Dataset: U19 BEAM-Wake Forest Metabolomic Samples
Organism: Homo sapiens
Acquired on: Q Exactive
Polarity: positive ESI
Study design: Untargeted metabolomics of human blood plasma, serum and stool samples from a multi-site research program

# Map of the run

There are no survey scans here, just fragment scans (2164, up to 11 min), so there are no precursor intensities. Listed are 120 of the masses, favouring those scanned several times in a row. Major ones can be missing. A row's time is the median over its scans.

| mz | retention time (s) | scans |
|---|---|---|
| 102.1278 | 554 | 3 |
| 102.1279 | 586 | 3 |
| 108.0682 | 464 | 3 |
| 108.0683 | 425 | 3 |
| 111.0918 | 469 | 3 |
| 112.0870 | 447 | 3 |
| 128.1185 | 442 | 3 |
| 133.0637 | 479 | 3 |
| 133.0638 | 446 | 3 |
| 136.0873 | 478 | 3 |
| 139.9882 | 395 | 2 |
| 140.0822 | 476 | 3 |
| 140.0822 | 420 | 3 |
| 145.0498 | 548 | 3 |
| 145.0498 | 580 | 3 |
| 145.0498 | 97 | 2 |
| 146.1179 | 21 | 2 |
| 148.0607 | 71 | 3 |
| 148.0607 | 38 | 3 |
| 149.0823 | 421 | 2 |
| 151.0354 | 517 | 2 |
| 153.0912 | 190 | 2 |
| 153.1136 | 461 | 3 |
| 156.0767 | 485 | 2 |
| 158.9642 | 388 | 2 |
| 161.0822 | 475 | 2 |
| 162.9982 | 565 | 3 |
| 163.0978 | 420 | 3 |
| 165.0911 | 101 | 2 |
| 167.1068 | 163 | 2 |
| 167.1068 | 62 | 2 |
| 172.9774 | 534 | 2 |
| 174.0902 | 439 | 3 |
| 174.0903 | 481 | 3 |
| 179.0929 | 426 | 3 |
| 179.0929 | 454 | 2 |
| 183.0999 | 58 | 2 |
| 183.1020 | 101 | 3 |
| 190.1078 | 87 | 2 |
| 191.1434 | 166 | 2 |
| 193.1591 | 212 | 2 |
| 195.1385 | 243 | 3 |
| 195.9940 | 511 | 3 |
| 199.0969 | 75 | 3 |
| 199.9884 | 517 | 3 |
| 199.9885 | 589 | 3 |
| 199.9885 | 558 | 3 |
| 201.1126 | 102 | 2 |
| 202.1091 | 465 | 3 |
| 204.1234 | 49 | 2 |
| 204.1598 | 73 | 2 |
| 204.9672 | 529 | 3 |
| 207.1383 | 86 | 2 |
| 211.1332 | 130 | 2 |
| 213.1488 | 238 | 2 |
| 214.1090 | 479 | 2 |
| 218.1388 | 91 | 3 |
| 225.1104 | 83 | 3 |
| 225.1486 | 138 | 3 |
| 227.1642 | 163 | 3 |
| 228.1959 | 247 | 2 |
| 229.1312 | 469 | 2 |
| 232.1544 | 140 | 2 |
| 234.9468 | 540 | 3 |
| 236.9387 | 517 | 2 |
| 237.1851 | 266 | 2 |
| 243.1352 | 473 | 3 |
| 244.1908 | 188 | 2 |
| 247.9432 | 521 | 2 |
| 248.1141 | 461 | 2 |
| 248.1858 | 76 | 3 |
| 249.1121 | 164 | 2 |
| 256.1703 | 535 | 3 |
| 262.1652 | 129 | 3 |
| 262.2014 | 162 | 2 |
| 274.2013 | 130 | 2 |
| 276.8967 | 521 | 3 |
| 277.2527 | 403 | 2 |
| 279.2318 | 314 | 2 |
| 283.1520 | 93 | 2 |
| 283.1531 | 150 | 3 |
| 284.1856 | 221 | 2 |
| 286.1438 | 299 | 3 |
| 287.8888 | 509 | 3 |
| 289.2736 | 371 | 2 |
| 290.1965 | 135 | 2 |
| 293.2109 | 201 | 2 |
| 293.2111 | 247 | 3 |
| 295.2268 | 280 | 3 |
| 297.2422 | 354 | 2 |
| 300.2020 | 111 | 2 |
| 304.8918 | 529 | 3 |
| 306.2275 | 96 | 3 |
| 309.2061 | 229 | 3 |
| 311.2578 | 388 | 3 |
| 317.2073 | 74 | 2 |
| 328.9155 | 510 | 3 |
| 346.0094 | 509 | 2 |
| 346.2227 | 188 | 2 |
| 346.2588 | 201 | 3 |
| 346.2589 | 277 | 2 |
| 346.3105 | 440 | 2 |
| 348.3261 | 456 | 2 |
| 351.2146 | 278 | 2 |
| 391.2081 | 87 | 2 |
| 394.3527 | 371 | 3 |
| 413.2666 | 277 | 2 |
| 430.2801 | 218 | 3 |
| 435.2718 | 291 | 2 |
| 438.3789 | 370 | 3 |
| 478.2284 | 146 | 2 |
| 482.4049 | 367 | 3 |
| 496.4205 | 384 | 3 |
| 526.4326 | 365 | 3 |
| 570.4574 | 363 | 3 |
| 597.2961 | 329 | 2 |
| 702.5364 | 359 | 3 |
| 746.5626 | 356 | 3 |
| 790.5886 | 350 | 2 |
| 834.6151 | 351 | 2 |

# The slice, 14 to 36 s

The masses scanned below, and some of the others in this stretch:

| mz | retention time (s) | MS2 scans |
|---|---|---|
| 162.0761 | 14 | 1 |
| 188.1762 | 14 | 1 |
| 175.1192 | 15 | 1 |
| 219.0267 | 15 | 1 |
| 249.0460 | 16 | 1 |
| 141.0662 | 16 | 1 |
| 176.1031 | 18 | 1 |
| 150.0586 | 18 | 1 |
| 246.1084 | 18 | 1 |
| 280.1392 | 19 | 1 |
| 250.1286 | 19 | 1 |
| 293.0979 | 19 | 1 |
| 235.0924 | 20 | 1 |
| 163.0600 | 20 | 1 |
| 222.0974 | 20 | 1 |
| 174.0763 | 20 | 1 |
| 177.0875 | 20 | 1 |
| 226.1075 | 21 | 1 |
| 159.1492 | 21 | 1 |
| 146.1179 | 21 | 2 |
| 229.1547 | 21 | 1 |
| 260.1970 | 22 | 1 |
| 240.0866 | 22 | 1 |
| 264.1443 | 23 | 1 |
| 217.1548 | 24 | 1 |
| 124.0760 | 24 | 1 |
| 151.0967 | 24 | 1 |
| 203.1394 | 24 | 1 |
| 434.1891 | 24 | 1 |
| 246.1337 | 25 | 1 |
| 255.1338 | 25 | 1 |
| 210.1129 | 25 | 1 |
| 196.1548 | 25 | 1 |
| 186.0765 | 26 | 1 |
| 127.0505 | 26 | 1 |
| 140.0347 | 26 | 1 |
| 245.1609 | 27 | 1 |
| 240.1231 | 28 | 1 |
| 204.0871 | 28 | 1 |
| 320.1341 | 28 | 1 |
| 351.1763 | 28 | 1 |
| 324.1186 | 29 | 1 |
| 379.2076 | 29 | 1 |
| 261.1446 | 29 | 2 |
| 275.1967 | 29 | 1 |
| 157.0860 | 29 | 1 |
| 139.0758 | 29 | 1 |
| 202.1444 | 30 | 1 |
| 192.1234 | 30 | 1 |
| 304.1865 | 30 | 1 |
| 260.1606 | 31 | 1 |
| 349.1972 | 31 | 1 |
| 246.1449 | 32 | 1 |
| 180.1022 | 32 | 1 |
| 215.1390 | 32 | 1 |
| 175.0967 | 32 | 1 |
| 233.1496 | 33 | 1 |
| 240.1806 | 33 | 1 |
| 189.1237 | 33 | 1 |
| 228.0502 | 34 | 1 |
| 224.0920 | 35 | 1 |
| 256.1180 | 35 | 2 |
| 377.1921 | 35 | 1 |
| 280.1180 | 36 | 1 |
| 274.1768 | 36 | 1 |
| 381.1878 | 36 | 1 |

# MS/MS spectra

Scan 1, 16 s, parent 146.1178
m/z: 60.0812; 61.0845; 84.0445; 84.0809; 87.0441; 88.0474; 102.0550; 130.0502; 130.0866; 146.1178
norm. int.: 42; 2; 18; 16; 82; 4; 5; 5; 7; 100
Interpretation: The ion is C7H16NO2+. Confidence 1.00.
Peak assignments:
  146.1178 precursor
  130.0866 C6H12NO2+ (loss of CH4)
  102.0550 C4H8NO2+ (loss of C3H8)
  87.0441 C4H7O2+ (loss of C3H9N)
  84.0809 C5H10N+ (loss of C2H6O2)
  84.0445 C4H6NO+
  60.0812 C3H10N+ (loss of C4H6O2)

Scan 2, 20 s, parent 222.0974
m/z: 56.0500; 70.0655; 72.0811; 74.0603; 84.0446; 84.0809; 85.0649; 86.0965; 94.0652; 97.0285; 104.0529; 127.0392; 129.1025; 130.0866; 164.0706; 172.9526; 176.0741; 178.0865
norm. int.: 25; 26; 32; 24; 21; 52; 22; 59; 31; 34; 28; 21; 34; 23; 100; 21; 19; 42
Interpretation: Best ion formula, uncertain: C8H16NO6+. Confidence 0.57.
Peak assignments:
  130.0866 C6H12NO2+ (loss of C2H4O4)
  127.0392 C6H7O3+
  97.0285 C5H5O2+
  94.0652 C6H8N+
  86.0965 C5H12N+
  85.0649 C5H9O+
  84.0809 C5H10N+
  84.0446 C4H6NO+
  74.0603 C3H8NO+
  72.0811 C4H10N+
  70.0655 C4H8N+
  56.0500 C3H6N+

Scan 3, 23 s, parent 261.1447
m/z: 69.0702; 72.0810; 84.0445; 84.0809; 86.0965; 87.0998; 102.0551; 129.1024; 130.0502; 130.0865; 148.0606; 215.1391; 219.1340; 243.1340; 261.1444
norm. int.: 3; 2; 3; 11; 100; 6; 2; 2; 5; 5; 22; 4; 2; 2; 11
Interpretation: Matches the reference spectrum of Leu-Glu. Formula C11H20N2O5, ion [M+H]+, structure C(=O)(O)C(CCC(=O)O)NC(=O)C(N)CC(C)C. Regioisomers cannot be ruled out by MS2.
Peak assignments:
  261.1444 precursor
  243.1340 C11H19N2O4+ (loss of H2O)
  215.1391 C10H19N2O3+ (loss of CH2O2)
  148.0606 C5H10NO4+
  130.0865 C6H12NO2+
  130.0502 C5H8NO3+
  129.1024 C6H13N2O+
  102.0551 C4H8NO2+
  86.0965 C5H12N+
  84.0809 C5H10N+
  84.0445 C4H6NO+
  72.0810 C4H10N+
  69.0702 C5H9+

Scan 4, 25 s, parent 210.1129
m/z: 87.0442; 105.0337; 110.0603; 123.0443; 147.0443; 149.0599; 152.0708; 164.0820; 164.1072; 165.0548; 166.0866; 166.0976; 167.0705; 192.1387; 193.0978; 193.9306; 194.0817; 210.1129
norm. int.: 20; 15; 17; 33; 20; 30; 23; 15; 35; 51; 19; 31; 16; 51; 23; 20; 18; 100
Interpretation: C11H16NO3+; most likely C11H15NO3 as [M+H]+. No structure assigned. Confidence 0.81.
Peak assignments:
  210.1129 precursor
  194.0817 C10H12NO3+ (loss of CH4)
  167.0705 C9H11O3+ (loss of C2H5N)
  166.0866 C9H12NO2+ (loss of C2H4O)
  165.0548 C9H9O3+ (loss of C2H7N)
  164.1072 C10H14NO+ (loss of CH2O2)
  152.0708 C8H10NO2+ (loss of C3H6O)
  149.0599 C9H9O2+ (loss of C2H7NO)
  147.0443 C9H7O2+
  123.0443 C7H7O2+ (loss of C4H9NO)
  110.0603 C6H8NO+
  105.0337 C7H5O+
  87.0442 C4H7O2+

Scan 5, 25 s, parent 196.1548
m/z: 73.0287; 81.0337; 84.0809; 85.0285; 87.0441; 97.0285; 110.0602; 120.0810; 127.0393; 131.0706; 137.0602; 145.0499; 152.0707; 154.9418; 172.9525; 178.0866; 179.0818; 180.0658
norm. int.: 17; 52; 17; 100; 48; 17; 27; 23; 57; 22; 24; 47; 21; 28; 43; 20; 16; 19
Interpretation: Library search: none. No confident formula.

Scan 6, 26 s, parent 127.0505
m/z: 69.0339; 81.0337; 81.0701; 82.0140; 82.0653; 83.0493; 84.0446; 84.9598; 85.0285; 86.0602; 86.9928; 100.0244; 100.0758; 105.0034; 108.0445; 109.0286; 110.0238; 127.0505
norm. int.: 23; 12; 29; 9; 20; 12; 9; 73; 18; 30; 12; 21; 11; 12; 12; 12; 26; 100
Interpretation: Best ion formula, uncertain: C5H7N2O2+. Some main peaks are unassigned, so the spectrum may be mixed.

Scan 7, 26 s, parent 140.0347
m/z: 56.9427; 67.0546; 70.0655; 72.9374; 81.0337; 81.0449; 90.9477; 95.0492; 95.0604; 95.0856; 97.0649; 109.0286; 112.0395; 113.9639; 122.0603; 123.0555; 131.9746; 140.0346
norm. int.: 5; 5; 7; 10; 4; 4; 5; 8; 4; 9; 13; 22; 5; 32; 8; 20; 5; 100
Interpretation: Best ion formula, uncertain: C6H6NO3+. The call may need more than this one scan.

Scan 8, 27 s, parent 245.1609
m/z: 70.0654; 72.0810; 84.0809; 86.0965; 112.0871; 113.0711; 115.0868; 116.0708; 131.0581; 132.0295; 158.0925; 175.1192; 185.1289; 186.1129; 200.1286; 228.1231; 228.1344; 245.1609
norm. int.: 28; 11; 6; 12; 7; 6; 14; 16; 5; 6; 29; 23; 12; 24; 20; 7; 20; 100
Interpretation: C10H20N4O3, [M+H]+: C4:0 N-Acyl Arginine or an isomer (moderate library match). CCCC(=O)NC(CCCN=C(N)N)C(=O)O.
Peak assignments:
  245.1609 precursor
  228.1344 C10H18N3O3+ (loss of NH3)
  186.1129 C9H16NO3+ (loss of CH5N3)
  185.1289 C9H17N2O2+ (loss of CH4N2O)
  175.1192 C6H15N4O2+ (loss of C4H6O)
  158.0925 C6H12N3O2+ (loss of C4H9NO)
  116.0708 C5H10NO2+
  115.0868 C5H11N2O+
  113.0711 C5H9N2O+
  112.0871 C5H10N3+
  72.0810 C4H10N+
  70.0654 C4H8N+

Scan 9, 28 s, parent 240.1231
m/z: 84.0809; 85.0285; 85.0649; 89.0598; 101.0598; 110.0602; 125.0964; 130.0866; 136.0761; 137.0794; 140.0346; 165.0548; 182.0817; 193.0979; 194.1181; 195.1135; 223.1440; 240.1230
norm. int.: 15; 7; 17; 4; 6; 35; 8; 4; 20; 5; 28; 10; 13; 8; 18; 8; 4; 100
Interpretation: C12H18NO4+; most likely C12H17NO4 as [M+H]+. No structure assigned. Confidence 0.86.
Peak assignments:
  240.1230 precursor
  194.1181 C11H16NO2+ (loss of CH2O2)
  182.0817 C9H12NO3+ (loss of C3H6O)
  165.0548 C9H9O3+ (loss of C3H9NO)
  140.0346 C6H6NO3+
  136.0761 C8H10NO+
  130.0866 C6H12NO2+
  125.0964 C8H13O+
  110.0602 C6H8NO+
  101.0598 C5H9O2+
  89.0598 C4H9O2+
  85.0649 C5H9O+
  85.0285 C4H5O2+
  84.0809 C5H10N+
Possible structures for C12H17NO4 [M+H]+ (probability):
  CC(CO)NC(Cc1ccc(O)cc1)C(=O)O: 0.20
  other: 0.80

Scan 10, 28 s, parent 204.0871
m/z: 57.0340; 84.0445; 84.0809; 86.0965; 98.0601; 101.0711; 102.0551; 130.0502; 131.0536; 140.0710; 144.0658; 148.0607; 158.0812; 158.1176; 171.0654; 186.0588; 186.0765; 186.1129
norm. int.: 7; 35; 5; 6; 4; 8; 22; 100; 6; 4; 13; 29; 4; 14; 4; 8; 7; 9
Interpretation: [M+H]+ of C8H13NO5; a weak lead is 2-(propanoylamino)pentanedioic acid, CCC(=O)NC(CCC(=O)O)C(=O)O or something close to it. Confidence 0.58.
Peak assignments:
  186.0765 C8H12NO4+ (loss of H2O)
  148.0607 C5H10NO4+ (loss of C3H4O)
  144.0658 C6H10NO3+ (loss of C2H4O2)
  130.0502 C5H8NO3+ (loss of C3H6O2)
  102.0551 C4H8NO2+
  98.0601 C5H8NO+
  86.0965 C5H12N+
  84.0809 C5H10N+
  84.0445 C4H6NO+
  57.0340 C3H5O+
Possible structures for C8H13NO5 [M+H]+ (probability):
  2-(propanoylamino)pentanedioic acid, CCC(=O)NC(CCC(=O)O)C(=O)O: 0.41
  other: 0.59

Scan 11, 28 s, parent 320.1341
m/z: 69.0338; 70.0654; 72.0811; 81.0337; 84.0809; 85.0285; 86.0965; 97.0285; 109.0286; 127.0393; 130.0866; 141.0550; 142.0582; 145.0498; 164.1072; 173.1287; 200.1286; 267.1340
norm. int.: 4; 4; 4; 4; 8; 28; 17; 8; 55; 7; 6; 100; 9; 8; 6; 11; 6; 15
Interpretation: C13H22NO8+; most likely C13H18O8 as [M+NH4]+. No structure assigned. Confidence 0.95. Class: Organooxygen compounds.
Peak assignments:
  200.1286 C10H18NO3+
  164.1072 C10H14NO+
  145.0498 C6H9O4+
  141.0550 C7H9O3+
  127.0393 C6H7O3+
  109.0286 C6H5O2+
  97.0285 C5H5O2+
  85.0285 C4H5O2+
  69.0338 C4H5O+
Possible structures for C13H18O8 [M+NH4]+ (probability):
  Methoxybenzenediol + O-Hex, COc1cc(O)ccc1OC1OC(CO)C(O)C(O)C1O: 0.26
  COc1cc(O)cc(OC2OC(CO)C(O)C(O)C2O)c1: 0.13
  Tachioside, COc1cc(OC2OC(CO)C(O)C(O)C2O)ccc1O: 0.12
  COc1ccc(O)c(OC2OC(CO)C(O)C(O)C2O)c1: 0.07
  COc1c(O)cccc1OC1OC(CO)C(O)C(O)C1O: 0.06
  other: 0.36

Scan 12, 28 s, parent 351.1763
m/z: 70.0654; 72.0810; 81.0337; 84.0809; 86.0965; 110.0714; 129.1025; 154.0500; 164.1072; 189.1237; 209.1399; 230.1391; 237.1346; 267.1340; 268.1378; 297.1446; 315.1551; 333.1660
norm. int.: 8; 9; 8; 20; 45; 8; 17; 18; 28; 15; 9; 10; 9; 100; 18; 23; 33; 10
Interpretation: C14H27N2O8+; most likely C14H26N2O8 as [M+H]+. No structure assigned. Confidence 0.97.
Peak assignments:
  333.1660 C14H25N2O7+ (loss of H2O)
  315.1551 C14H23N2O6+ (loss of 2 H2O)
  297.1446 C14H21N2O5+ (loss of 3 H2O)
  267.1340 C13H19N2O4+
  237.1346 C10H21O6+
  230.1391 C11H20NO4+
  189.1237 C8H17N2O3+
  164.1072 C10H14NO+
  154.0500 C7H8NO3+
  129.1025 C6H13N2O+
  86.0965 C5H12N+
  84.0809 C5H10N+
  81.0337 C5H5O+
  72.0810 C4H10N+
  70.0654 C4H8N+
Possible structures for C14H26N2O8 [M+H]+ (probability):
  CC(C)CC(NCC(=O)C(O)C(O)C(O)CO)C(=O)NCC(=O)O (in silico): 0.10
  CC(C)CC(NC(C=O)C(O)C(O)C(O)CO)C(=O)NCC(=O)O (in silico): 0.03
  other: 0.87

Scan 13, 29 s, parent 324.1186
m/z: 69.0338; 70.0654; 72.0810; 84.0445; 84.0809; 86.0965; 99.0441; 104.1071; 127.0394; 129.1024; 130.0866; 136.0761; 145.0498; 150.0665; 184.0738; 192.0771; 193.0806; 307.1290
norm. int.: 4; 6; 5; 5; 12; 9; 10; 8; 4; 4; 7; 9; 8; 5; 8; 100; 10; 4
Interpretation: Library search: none. Formula candidates: C14H18N3O6+, score 0.39. Precursor loses C5H8O4 to 192.0771. Small ions: 145.0498 C6H9O4+, 136.0761 C8H10NO+, 130.0866 C6H12NO2+, 104.1071 C5H14NO+, 99.0441 C5H7O2+, 86.0965 C5H12N+, 84.0809 C5H10N+, 70.0654 C4H8N+.

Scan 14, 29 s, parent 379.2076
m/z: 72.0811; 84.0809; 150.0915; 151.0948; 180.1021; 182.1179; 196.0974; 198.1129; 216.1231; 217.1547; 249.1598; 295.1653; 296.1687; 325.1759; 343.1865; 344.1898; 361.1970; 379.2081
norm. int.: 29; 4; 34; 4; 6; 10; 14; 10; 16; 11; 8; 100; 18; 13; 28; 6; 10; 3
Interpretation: C16H31N2O8+; most likely C16H30N2O8 as [M+H]+. No structure assigned. Confidence 0.99. Class: Carboxylic acids and derivatives.
Peak assignments:
  379.2081 precursor
  361.1970 C16H29N2O7+ (loss of H2O)
  343.1865 C16H27N2O6+ (loss of 2 H2O)
  325.1759 C16H25N2O5+ (loss of 3 H2O)
  295.1653 C15H23N2O4+
  249.1598 C14H21N2O2+
  217.1547 C10H21N2O3+
  216.1231 C10H18NO4+
  198.1129 C10H16NO3+
  196.0974 C10H14NO3+
  182.1179 C10H16NO2+
  180.1021 C10H14NO2+
  150.0915 C9H12NO+
  84.0809 C5H10N+
  72.0811 C4H10N+
Possible structures for C16H30N2O8 [M+H]+ (probability):
  CC(C)C(NC(=O)C(NCC(=O)C(O)C(O)C(O)CO)C(C)C)C(=O)O (in silico): 0.12
  CC(C)C(NC(=O)C(NCC1(O)OC(CO)C(O)C1O)C(C)C)C(=O)O (in silico): 0.04
  other: 0.84

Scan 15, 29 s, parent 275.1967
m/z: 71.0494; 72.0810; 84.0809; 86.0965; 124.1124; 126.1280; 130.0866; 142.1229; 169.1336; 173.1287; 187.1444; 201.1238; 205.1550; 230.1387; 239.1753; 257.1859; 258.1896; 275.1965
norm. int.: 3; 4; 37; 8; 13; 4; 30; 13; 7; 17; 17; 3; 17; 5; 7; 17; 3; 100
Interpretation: Level 3: related to the [M+H]+ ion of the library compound, CC(=O)NC(CCCCNC(C)CO)C(=O)O, with +C2H4 (+28.0313 Da). So [M+H]+ of C13H26N2O4. The formula is firmer than the structure.
Peak assignments:
  275.1965 precursor
  257.1859 C13H25N2O3+ (loss of H2O)
  239.1753 C13H23N2O2+ (loss of 2 H2O)
  205.1550 C9H21N2O3+ (loss of C4H6O)
  187.1444 C9H19N2O2+ (loss of C4H8O2)
  169.1336 C9H17N2O+
  142.1229 C8H16NO+
  130.0866 C6H12NO2+
  126.1280 C8H16N+
  124.1124 C8H14N+
  86.0965 C5H12N+
  84.0809 C5H10N+

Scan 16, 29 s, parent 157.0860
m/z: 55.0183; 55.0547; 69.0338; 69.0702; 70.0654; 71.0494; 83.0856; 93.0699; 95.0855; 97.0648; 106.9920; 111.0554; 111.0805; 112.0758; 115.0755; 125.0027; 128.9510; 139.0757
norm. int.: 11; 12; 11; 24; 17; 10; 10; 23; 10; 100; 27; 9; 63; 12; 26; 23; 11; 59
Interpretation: Formula only (level 4): ion C8H13O3+; adduct uncertain.
Peak assignments:
  139.0757 C8H11O2+ (loss of H2O)
  115.0755 C6H11O2+ (loss of C2H2O)
  111.0805 C7H11O+ (loss of CH2O2)
  97.0648 C6H9O+ (loss of C2H4O2)
  95.0855 C7H11+ (loss of CH2O3)
  93.0699 C7H9+ (loss of CH2O2 + H2O)
  83.0856 C6H11+ (loss of C2H2O3)
  71.0494 C4H7O+ (loss of C4H6O2)
  69.0702 C5H9+ (loss of C3H4O3)
  69.0338 C4H5O+ (loss of C4H8O2)
  55.0547 C4H7+
  55.0183 C3H3O+

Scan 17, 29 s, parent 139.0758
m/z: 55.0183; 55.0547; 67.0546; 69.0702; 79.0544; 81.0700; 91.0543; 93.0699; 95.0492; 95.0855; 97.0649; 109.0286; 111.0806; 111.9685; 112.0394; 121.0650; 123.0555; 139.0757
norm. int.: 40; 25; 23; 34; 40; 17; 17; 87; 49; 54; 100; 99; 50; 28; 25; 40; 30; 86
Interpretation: The ion is C8H11O2+. Confidence 0.98.
Peak assignments:
  139.0757 precursor
  121.0650 C8H9O+ (loss of H2O)
  111.0806 C7H11O+ (loss of CO)
  109.0286 C6H5O2+ (loss of C2H6)
  97.0649 C6H9O+ (loss of C2H2O)
  95.0855 C7H11+ (loss of CO2)
  95.0492 C6H7O+ (loss of C2H4O)
  93.0699 C7H9+ (loss of CH2O2)
  91.0543 C7H7+ (loss of CH4O2)
  81.0700 C6H9+ (loss of C2H2O2)
  79.0544 C6H7+ (loss of C2H4O2)
  69.0702 C5H9+ (loss of C3H2O2)
  67.0546 C5H7+ (loss of C3H4O2)
  55.0547 C4H7+ (loss of C4H4O2)
  55.0183 C3H3O+ (loss of C5H8O)

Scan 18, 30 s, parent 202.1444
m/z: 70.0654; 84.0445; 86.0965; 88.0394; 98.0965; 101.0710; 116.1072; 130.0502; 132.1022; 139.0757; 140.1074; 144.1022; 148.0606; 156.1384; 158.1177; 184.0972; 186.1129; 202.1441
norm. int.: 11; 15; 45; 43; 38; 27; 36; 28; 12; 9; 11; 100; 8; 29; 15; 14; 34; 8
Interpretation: C10H20NO3+; most likely C10H19NO3 as [M+H]+. No structure assigned. Confidence 0.95.
Peak assignments:
  202.1441 precursor
  186.1129 C9H16NO3+ (loss of CH4)
  158.1177 C8H16NO2+ (loss of C2H4O)
  156.1384 C9H18NO+ (loss of CH2O2)
  144.1022 C7H14NO2+ (loss of C3H6O)
  140.1074 C8H14NO+ (loss of C2H6O2)
  139.0757 C8H11O2+
  132.1022 C6H14NO2+ (loss of C4H6O)
  130.0502 C5H8NO3+ (loss of C5H12)
  116.1072 C6H14NO+ (loss of C4H6O2)
  98.0965 C6H12N+
  88.0394 C3H6NO2+
  86.0965 C5H12N+
  84.0445 C4H6NO+
  70.0654 C4H8N+
Possible structures for C10H19NO3 [M+H]+ (probability):
  CC(=O)CCNC(CC(C)C)C(=O)O (in silico): 0.13
  CC(=O)CC(C)NC(C(=O)O)C(C)C: 0.07
  other: 0.80

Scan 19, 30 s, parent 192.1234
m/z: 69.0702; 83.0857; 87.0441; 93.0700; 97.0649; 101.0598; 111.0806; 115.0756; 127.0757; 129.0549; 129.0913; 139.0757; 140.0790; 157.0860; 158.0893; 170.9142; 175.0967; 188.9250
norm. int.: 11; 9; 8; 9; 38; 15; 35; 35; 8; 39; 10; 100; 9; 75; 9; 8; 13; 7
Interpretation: C8H18NO4+; most likely C8H14O4 as [M+NH4]+. No structure assigned. Confidence 0.96.
Peak assignments:
  175.0967 C8H15O4+ (loss of NH3)
  157.0860 C8H13O3+ (loss of H2O + NH3)
  139.0757 C8H11O2+ (loss of 2 H2O + NH3)
  129.0913 C7H13O2+ (loss of CH5NO2)
  129.0549 C6H9O3+
  127.0757 C7H11O2+
  115.0756 C6H11O2+ (loss of C2H7NO2)
  111.0806 C7H11O+
  101.0598 C5H9O2+ (loss of C3H9NO2)
  97.0649 C6H9O+
  93.0700 C7H9+
  87.0441 C4H7O2+
  83.0857 C6H11+
  69.0702 C5H9+
Possible structures for C8H14O4 [M+NH4]+ (probability):
  Suberic acid, O=C(O)CCCCCCC(=O)O: 0.35
  other: 0.65

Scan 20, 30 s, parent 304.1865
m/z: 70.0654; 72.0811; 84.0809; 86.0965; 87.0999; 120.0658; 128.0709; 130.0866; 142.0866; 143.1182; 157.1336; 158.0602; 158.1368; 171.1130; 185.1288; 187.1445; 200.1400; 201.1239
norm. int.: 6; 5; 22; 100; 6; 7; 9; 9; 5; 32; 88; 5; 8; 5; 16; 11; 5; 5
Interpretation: C13H26N3O5+; most likely C13H25N3O5 as [M+H]+. No structure assigned. Confidence 0.98.
Peak assignments:
  201.1239 C9H17N2O3+
  200.1400 C9H18N3O2+
  187.1445 C9H19N2O2+
  185.1288 C9H17N2O2+
  171.1130 C8H15N2O2+
  158.0602 C10H8NO+
  157.1336 C8H17N2O+
  143.1182 C7H15N2O+
  142.0866 C7H12NO2+
  130.0866 C6H12NO2+
  128.0709 C6H10NO2+
  120.0658 C4H10NO3+
  86.0965 C5H12N+
  84.0809 C5H10N+
  72.0811 C4H10N+
  70.0654 C4H8N+
Possible structures for C13H25N3O5 [M+H]+ (probability):
  Ile-Ala-Thr, CCC(C)C(N)C(=O)NC(C)C(=O)NC(C(=O)O)C(C)O: 0.24
  Leu-Ala-Thr, CC(C)CC(N)C(=O)NC(C)C(=O)NC(C(=O)O)C(C)O: 0.06
  other: 0.70

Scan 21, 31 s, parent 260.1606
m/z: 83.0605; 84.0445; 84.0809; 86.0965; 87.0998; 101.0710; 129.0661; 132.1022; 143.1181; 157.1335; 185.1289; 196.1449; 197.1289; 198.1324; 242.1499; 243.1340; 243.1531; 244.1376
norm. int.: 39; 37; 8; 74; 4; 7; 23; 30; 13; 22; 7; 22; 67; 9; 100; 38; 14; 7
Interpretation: C11H22N3O4+; most likely C11H21N3O4 as [M+H]+. No structure assigned. Confidence 0.99. Class: Carboxylic acids and derivatives.
Peak assignments:
  243.1340 C11H19N2O4+ (loss of NH3)
  242.1499 C11H20N3O3+ (loss of H2O)
  197.1289 C10H17N2O2+ (loss of CH5NO2)
  196.1449 C10H18N3O+ (loss of CH2O2 + H2O)
  185.1289 C9H17N2O2+ (loss of C2H5NO2)
  157.1335 C8H17N2O+
  143.1181 C7H15N2O+
  132.1022 C6H14NO2+
  129.0661 C5H9N2O2+
  101.0710 C4H9N2O+
  86.0965 C5H12N+
  84.0809 C5H10N+
  84.0445 C4H6NO+
  83.0605 C4H7N2+
Possible structures for C11H21N3O4 [M+H]+ (probability):
  Gln-Ile, CCC(C)C(NC(=O)C(N)CCC(N)=O)C(=O)O: 0.10
  Gln-Leu, CC(C)CC(NC(=O)C(N)CCC(N)=O)C(=O)O: 0.06
  other: 0.84

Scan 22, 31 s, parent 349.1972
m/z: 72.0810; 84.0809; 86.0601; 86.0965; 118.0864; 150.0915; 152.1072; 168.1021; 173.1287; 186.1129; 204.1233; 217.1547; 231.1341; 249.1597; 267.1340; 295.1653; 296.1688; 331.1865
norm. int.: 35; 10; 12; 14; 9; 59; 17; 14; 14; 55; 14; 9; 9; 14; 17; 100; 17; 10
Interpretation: C15H29N2O7+; most likely C15H28N2O7 as [M+H]+. No structure assigned. Confidence 0.92.
Peak assignments:
  331.1865 C15H27N2O6+ (loss of H2O)
  295.1653 C15H23N2O4+ (loss of 3 H2O)
  267.1340 C13H19N2O4+
  249.1597 C14H21N2O2+
  231.1341 C10H19N2O4+
  217.1547 C10H21N2O3+
  204.1233 C9H18NO4+
  186.1129 C9H16NO3+
  173.1287 C8H17N2O2+
  168.1021 C9H14NO2+
  152.1072 C9H14NO+
  150.0915 C9H12NO+
  118.0864 C5H12NO2+
  86.0965 C5H12N+
  86.0601 C4H8NO+
  84.0809 C5H10N+
  72.0810 C4H10N+

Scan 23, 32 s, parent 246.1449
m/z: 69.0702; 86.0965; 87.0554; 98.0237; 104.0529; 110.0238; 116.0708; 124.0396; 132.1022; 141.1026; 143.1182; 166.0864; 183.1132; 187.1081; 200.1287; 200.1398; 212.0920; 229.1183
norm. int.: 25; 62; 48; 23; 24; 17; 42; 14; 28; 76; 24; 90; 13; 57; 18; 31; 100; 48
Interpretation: C10H20N3O4+; most likely C10H19N3O4 as [M+H]+. No structure assigned. Confidence 0.96. Class: Carboxylic acids and derivatives.
Peak assignments:
  229.1183 C10H17N2O4+ (loss of NH3)
  200.1398 C9H18N3O2+ (loss of CH2O2)
  187.1081 C8H15N2O3+ (loss of C2H5NO)
  183.1132 C9H15N2O2+ (loss of CH5NO2)
  166.0864 C9H12NO2+
  143.1182 C7H15N2O+
  141.1026 C7H13N2O+
  132.1022 C6H14NO2+
  124.0396 C6H6NO2+
  116.0708 C5H10NO2+
  110.0238 C5H4NO2+
  98.0237 C4H4NO2+
  87.0554 C3H7N2O+
  86.0965 C5H12N+
  69.0702 C5H9+
Possible structures for C10H19N3O4 [M+H]+ (probability):
  Asparaginyl-Isoleucine, CCC(C)C(NC(=O)C(N)CC(N)=O)C(=O)O: 0.18
  Asn-Leu, CC(C)CC(NC(=O)C(N)CC(N)=O)C(=O)O: 0.04
  other: 0.78

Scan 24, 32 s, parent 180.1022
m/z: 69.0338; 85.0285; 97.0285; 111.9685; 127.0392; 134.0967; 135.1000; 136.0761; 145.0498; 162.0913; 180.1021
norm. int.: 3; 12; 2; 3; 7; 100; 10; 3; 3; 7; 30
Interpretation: The ion is C10H14NO2+. Confidence 1.00.
Peak assignments:
  180.1021 precursor
  162.0913 C10H12NO+ (loss of H2O)
  134.0967 C9H12N+ (loss of CH2O2)
  85.0285 C4H5O2+ (loss of C6H9N)

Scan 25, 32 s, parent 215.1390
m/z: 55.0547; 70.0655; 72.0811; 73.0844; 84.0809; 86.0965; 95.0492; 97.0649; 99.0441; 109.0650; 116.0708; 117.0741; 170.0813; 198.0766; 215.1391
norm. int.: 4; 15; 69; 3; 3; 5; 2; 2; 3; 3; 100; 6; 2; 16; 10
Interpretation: Neutral formula C10H18N2O3 ([M+H]+); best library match Valylproline, SMILES CC(C)C(N)C(=O)N1CCCC1C(=O)O.
Peak assignments:
  215.1391 precursor
  170.0813 C8H12NO3+ (loss of C2H7N)
  116.0708 C5H10NO2+ (*N1CCCC1C(=O)O)
  86.0965 C5H12N+
  84.0809 C5H10N+
  72.0811 C4H10N+ valine immonium
  70.0655 C4H8N+ pyrrolinium (proline/pyrrolidine immonium)
  55.0547 C4H7+

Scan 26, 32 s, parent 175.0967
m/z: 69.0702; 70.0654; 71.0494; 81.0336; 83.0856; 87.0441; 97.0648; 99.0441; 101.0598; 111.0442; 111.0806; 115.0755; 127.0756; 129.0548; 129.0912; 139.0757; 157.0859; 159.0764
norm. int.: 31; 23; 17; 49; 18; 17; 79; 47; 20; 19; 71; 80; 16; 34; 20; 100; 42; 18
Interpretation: Appears at about the same time as scan 19, and the two masses fit one molecule, C8H14O4, as [M+NH4]+ there and [M+H]+ here. So this ion is probably C8H15O4+.
Peak assignments:
  157.0859 C8H13O3+ (loss of H2O)
  139.0757 C8H11O2+ (loss of 2 H2O)
  129.0912 C7H13O2+ (loss of CH2O2)
  129.0548 C6H9O3+ (loss of C2H6O)
  127.0756 C7H11O2+ (loss of CH4O2)
  115.0755 C6H11O2+ (loss of C2H4O2)
  111.0806 C7H11O+ (loss of CH2O2 + H2O)
  111.0442 C6H7O2+
  101.0598 C5H9O2+ (loss of C3H6O2)
  99.0441 C5H7O2+ (loss of C3H8O2)
  97.0648 C6H9O+ (loss of C2H6O3)
  87.0441 C4H7O2+ (loss of C4H8O2)
  83.0856 C6H11+ (loss of C2H4O4)
  81.0336 C5H5O+
  71.0494 C4H7O+
  69.0702 C5H9+

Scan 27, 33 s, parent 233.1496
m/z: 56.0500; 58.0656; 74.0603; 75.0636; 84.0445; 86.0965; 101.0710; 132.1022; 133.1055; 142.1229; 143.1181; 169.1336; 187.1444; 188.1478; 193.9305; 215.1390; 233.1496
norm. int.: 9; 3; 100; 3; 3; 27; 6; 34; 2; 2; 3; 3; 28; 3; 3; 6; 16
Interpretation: C10H21N2O4+; most likely C10H20N2O4 as [M+H]+. No structure assigned. Confidence 0.98.
Peak assignments:
  233.1496 precursor
  215.1390 C10H19N2O3+ (loss of H2O)
  187.1444 C9H19N2O2+ (loss of CH2O2)
  132.1022 C6H14NO2+
  101.0710 C4H9N2O+
  86.0965 C5H12N+
  74.0603 C3H8NO+
  56.0500 C3H6N+

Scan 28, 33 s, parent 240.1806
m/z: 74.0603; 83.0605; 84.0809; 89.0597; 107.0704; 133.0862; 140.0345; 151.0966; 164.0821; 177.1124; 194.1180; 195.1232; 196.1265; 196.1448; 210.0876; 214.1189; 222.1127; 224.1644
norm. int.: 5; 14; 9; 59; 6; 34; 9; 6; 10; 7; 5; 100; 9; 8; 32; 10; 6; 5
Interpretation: Tentatively 3,6,9,12-Tetraoxatetradecan-1-ol, CCOCCOCCOCCOCCO (C10H22O5, [M+NH4]+). Confidence 0.69.
Peak assignments:
  195.1232 C8H19O5+ (loss of C2H7N)
  177.1124 C8H17O4+
  151.0966 C6H15O4+ (loss of C4H11NO)
  107.0704 C4H11O3+
  89.0597 C4H9O2+
Possible structures for C10H22O5 [M+NH4]+ (probability):
  3,6,9,12-Tetraoxatetradecan-1-ol, CCOCCOCCOCCOCCO: 0.69
  other: 0.31

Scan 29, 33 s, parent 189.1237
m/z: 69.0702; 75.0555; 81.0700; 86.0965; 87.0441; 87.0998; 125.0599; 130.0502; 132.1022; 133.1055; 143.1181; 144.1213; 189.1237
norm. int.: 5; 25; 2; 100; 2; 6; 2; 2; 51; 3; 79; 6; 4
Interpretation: C8H17N2O3+; most likely C8H16N2O3 as [M+H]+. No structure assigned. Confidence 0.96. Class: Carboxylic acids and derivatives.
Peak assignments:
  189.1237 precursor
  143.1181 C7H15N2O+ (loss of CH2O2)
  132.1022 C6H14NO2+ (loss of C2H3NO)
  86.0965 C5H12N+
  75.0555 C2H7N2O+
  69.0702 C5H9+
Possible structures for C8H16N2O3 [M+H]+ (probability):
  Gly-Ile, CCC(C)C(NC(=O)CN)C(=O)O: 0.15
  Gly-Leu, CC(C)CC(NC(=O)CN)C(=O)O: 0.12
  other: 0.73

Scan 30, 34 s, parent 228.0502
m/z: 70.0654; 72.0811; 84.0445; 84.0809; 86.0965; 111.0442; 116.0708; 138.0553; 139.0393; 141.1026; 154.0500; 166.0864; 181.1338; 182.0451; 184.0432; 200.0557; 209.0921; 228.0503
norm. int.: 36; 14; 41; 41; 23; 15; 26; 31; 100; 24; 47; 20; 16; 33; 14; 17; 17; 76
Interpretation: C9H10NO6+; most likely C9H9NO6 as [M+H]+. No structure assigned. Confidence 0.73.
Peak assignments:
  228.0503 precursor
  200.0557 C8H10NO5+ (loss of CO)
  182.0451 C8H8NO4+ (loss of CH2O2)
  154.0500 C7H8NO3+ (loss of C2H2O3)
  139.0393 C7H7O3+ (loss of C2H3NO3)
  138.0553 C7H8NO2+ (loss of C2H2O4)
  111.0442 C6H7O2+
  84.0445 C4H6NO+

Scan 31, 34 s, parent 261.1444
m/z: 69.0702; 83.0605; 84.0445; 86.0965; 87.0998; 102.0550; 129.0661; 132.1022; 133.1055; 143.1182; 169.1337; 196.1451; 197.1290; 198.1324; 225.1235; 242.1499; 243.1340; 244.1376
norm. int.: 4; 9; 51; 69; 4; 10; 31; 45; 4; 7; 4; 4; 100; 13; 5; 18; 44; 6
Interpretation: The ion is C11H21N2O5+. Confidence 1.00.
Peak assignments:
  243.1340 C11H19N2O4+ (loss of H2O)
  225.1235 C11H17N2O3+ (loss of 2 H2O)
  197.1290 C10H17N2O2+ (loss of CH2O2 + H2O)
  169.1337 C9H17N2O+ (loss of C2H4O4)
  143.1182 C7H15N2O+
  132.1022 C6H14NO2+
  129.0661 C5H9N2O2+
  102.0550 C4H8NO2+
  86.0965 C5H12N+
  84.0445 C4H6NO+
  83.0605 C4H7N2+
  69.0702 C5H9+

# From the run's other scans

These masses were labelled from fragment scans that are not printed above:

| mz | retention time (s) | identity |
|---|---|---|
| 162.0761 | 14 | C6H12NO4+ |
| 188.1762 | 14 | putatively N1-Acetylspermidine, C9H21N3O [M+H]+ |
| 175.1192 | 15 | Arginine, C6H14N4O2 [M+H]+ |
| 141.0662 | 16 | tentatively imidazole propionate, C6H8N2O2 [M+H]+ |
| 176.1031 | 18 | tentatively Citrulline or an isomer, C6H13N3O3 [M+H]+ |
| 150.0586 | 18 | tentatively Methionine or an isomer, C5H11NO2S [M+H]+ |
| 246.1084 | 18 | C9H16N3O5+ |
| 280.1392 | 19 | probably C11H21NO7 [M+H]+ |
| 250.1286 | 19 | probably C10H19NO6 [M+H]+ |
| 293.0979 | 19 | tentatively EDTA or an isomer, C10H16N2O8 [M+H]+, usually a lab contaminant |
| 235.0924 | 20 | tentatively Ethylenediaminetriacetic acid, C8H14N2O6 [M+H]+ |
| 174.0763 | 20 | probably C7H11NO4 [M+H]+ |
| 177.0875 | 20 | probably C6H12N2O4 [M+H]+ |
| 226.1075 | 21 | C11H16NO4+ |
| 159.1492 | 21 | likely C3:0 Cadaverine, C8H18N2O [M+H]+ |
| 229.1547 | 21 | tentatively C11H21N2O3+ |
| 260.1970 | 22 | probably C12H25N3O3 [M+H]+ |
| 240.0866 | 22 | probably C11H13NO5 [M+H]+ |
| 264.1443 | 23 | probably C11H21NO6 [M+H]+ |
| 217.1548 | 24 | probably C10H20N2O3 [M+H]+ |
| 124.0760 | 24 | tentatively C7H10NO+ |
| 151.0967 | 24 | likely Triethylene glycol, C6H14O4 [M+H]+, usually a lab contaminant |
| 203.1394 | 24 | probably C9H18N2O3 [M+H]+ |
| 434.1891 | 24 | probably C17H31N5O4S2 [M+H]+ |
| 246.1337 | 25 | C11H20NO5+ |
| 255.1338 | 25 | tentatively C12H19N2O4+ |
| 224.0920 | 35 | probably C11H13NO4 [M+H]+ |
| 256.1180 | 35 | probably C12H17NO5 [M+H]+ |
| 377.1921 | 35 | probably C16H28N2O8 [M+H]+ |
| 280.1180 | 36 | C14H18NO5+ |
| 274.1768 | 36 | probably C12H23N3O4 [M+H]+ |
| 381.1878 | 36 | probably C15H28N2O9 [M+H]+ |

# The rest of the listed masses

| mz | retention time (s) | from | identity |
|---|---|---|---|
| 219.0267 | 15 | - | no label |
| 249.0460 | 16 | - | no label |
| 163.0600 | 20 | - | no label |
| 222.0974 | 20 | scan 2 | tentatively C8H16NO6+ |
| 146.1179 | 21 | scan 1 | C7H16NO2+ |
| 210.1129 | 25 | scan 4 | probably C11H15NO3 [M+H]+ |
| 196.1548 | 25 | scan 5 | no label |
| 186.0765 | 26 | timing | probably [M+H-H2O]+ of the molecule that gives 204.0871 (tentatively 2-(propanoylamino)pentanedioic acid or an isomer) |
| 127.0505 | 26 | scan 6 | tentatively C5H7N2O2+ (the spectrum may be mixed) |
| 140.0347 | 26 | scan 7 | tentatively C6H6NO3+ |
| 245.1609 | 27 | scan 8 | tentatively C4:0 N-Acyl Arginine or an isomer, C10H20N4O3 [M+H]+ |
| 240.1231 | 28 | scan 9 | probably C12H17NO4 [M+H]+ |
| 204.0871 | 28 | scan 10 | tentatively 2-(propanoylamino)pentanedioic acid or an isomer, C8H13NO5 [M+H]+ |
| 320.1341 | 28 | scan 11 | probably C13H18O8 [M+NH4]+ |
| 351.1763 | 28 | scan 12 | probably C14H26N2O8 [M+H]+ |
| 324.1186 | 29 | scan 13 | no label |
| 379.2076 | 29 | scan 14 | probably C16H30N2O8 [M+H]+ |
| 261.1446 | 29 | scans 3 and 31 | putatively Leu-Glu or an isomer, C11H20N2O5 [M+H]+ |
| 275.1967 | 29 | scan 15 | probably C13H26N2O4 [M+H]+ |
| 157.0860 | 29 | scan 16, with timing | probably [M+H-H2O]+ of the molecule that gives 175.0967 (C8H14O4) |
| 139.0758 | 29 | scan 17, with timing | probably [M+H-2H2O]+ of the molecule that gives 175.0967 (C8H14O4) |
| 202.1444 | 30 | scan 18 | probably C10H19NO3 [M+H]+ |
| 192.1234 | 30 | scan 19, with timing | probably [M+NH4]+ of the molecule that gives 175.0967 (C8H14O4) |
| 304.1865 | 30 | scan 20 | probably C13H25N3O5 [M+H]+ |
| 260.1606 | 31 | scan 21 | probably C11H21N3O4 [M+H]+ |
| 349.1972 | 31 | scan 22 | probably C15H28N2O7 [M+H]+ |
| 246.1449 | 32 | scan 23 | probably C10H19N3O4 [M+H]+ |
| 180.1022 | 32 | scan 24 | C10H14NO2+ |
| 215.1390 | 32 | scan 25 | putatively Valylproline, C10H18N2O3 [M+H]+ |
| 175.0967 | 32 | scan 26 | probably C8H14O4 [M+H]+ |
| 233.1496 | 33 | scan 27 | probably C10H20N2O4 [M+H]+ |
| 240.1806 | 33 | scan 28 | tentatively 3,6,9,12-Tetraoxatetradecan-1-ol, C10H22O5 [M+NH4]+, usually a lab contaminant |
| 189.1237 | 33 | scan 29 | probably C8H16N2O3 [M+H]+ |
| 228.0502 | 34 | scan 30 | probably C9H9NO6 [M+H]+ |

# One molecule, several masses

- At 28 s, 2 masses probably come from one molecule, tentatively 2-(propanoylamino)pentanedioic acid or an isomer (C8H13NO5): 204.0871 [M+H]+ and 186.0765 [M+H-H2O]+.
- At 32 s, 4 masses probably come from one molecule, C8H14O4: 175.0967 [M+H]+, 192.1234 [M+NH4]+, 157.0860 [M+H-H2O]+ and 139.0758 [M+H-2H2O]+.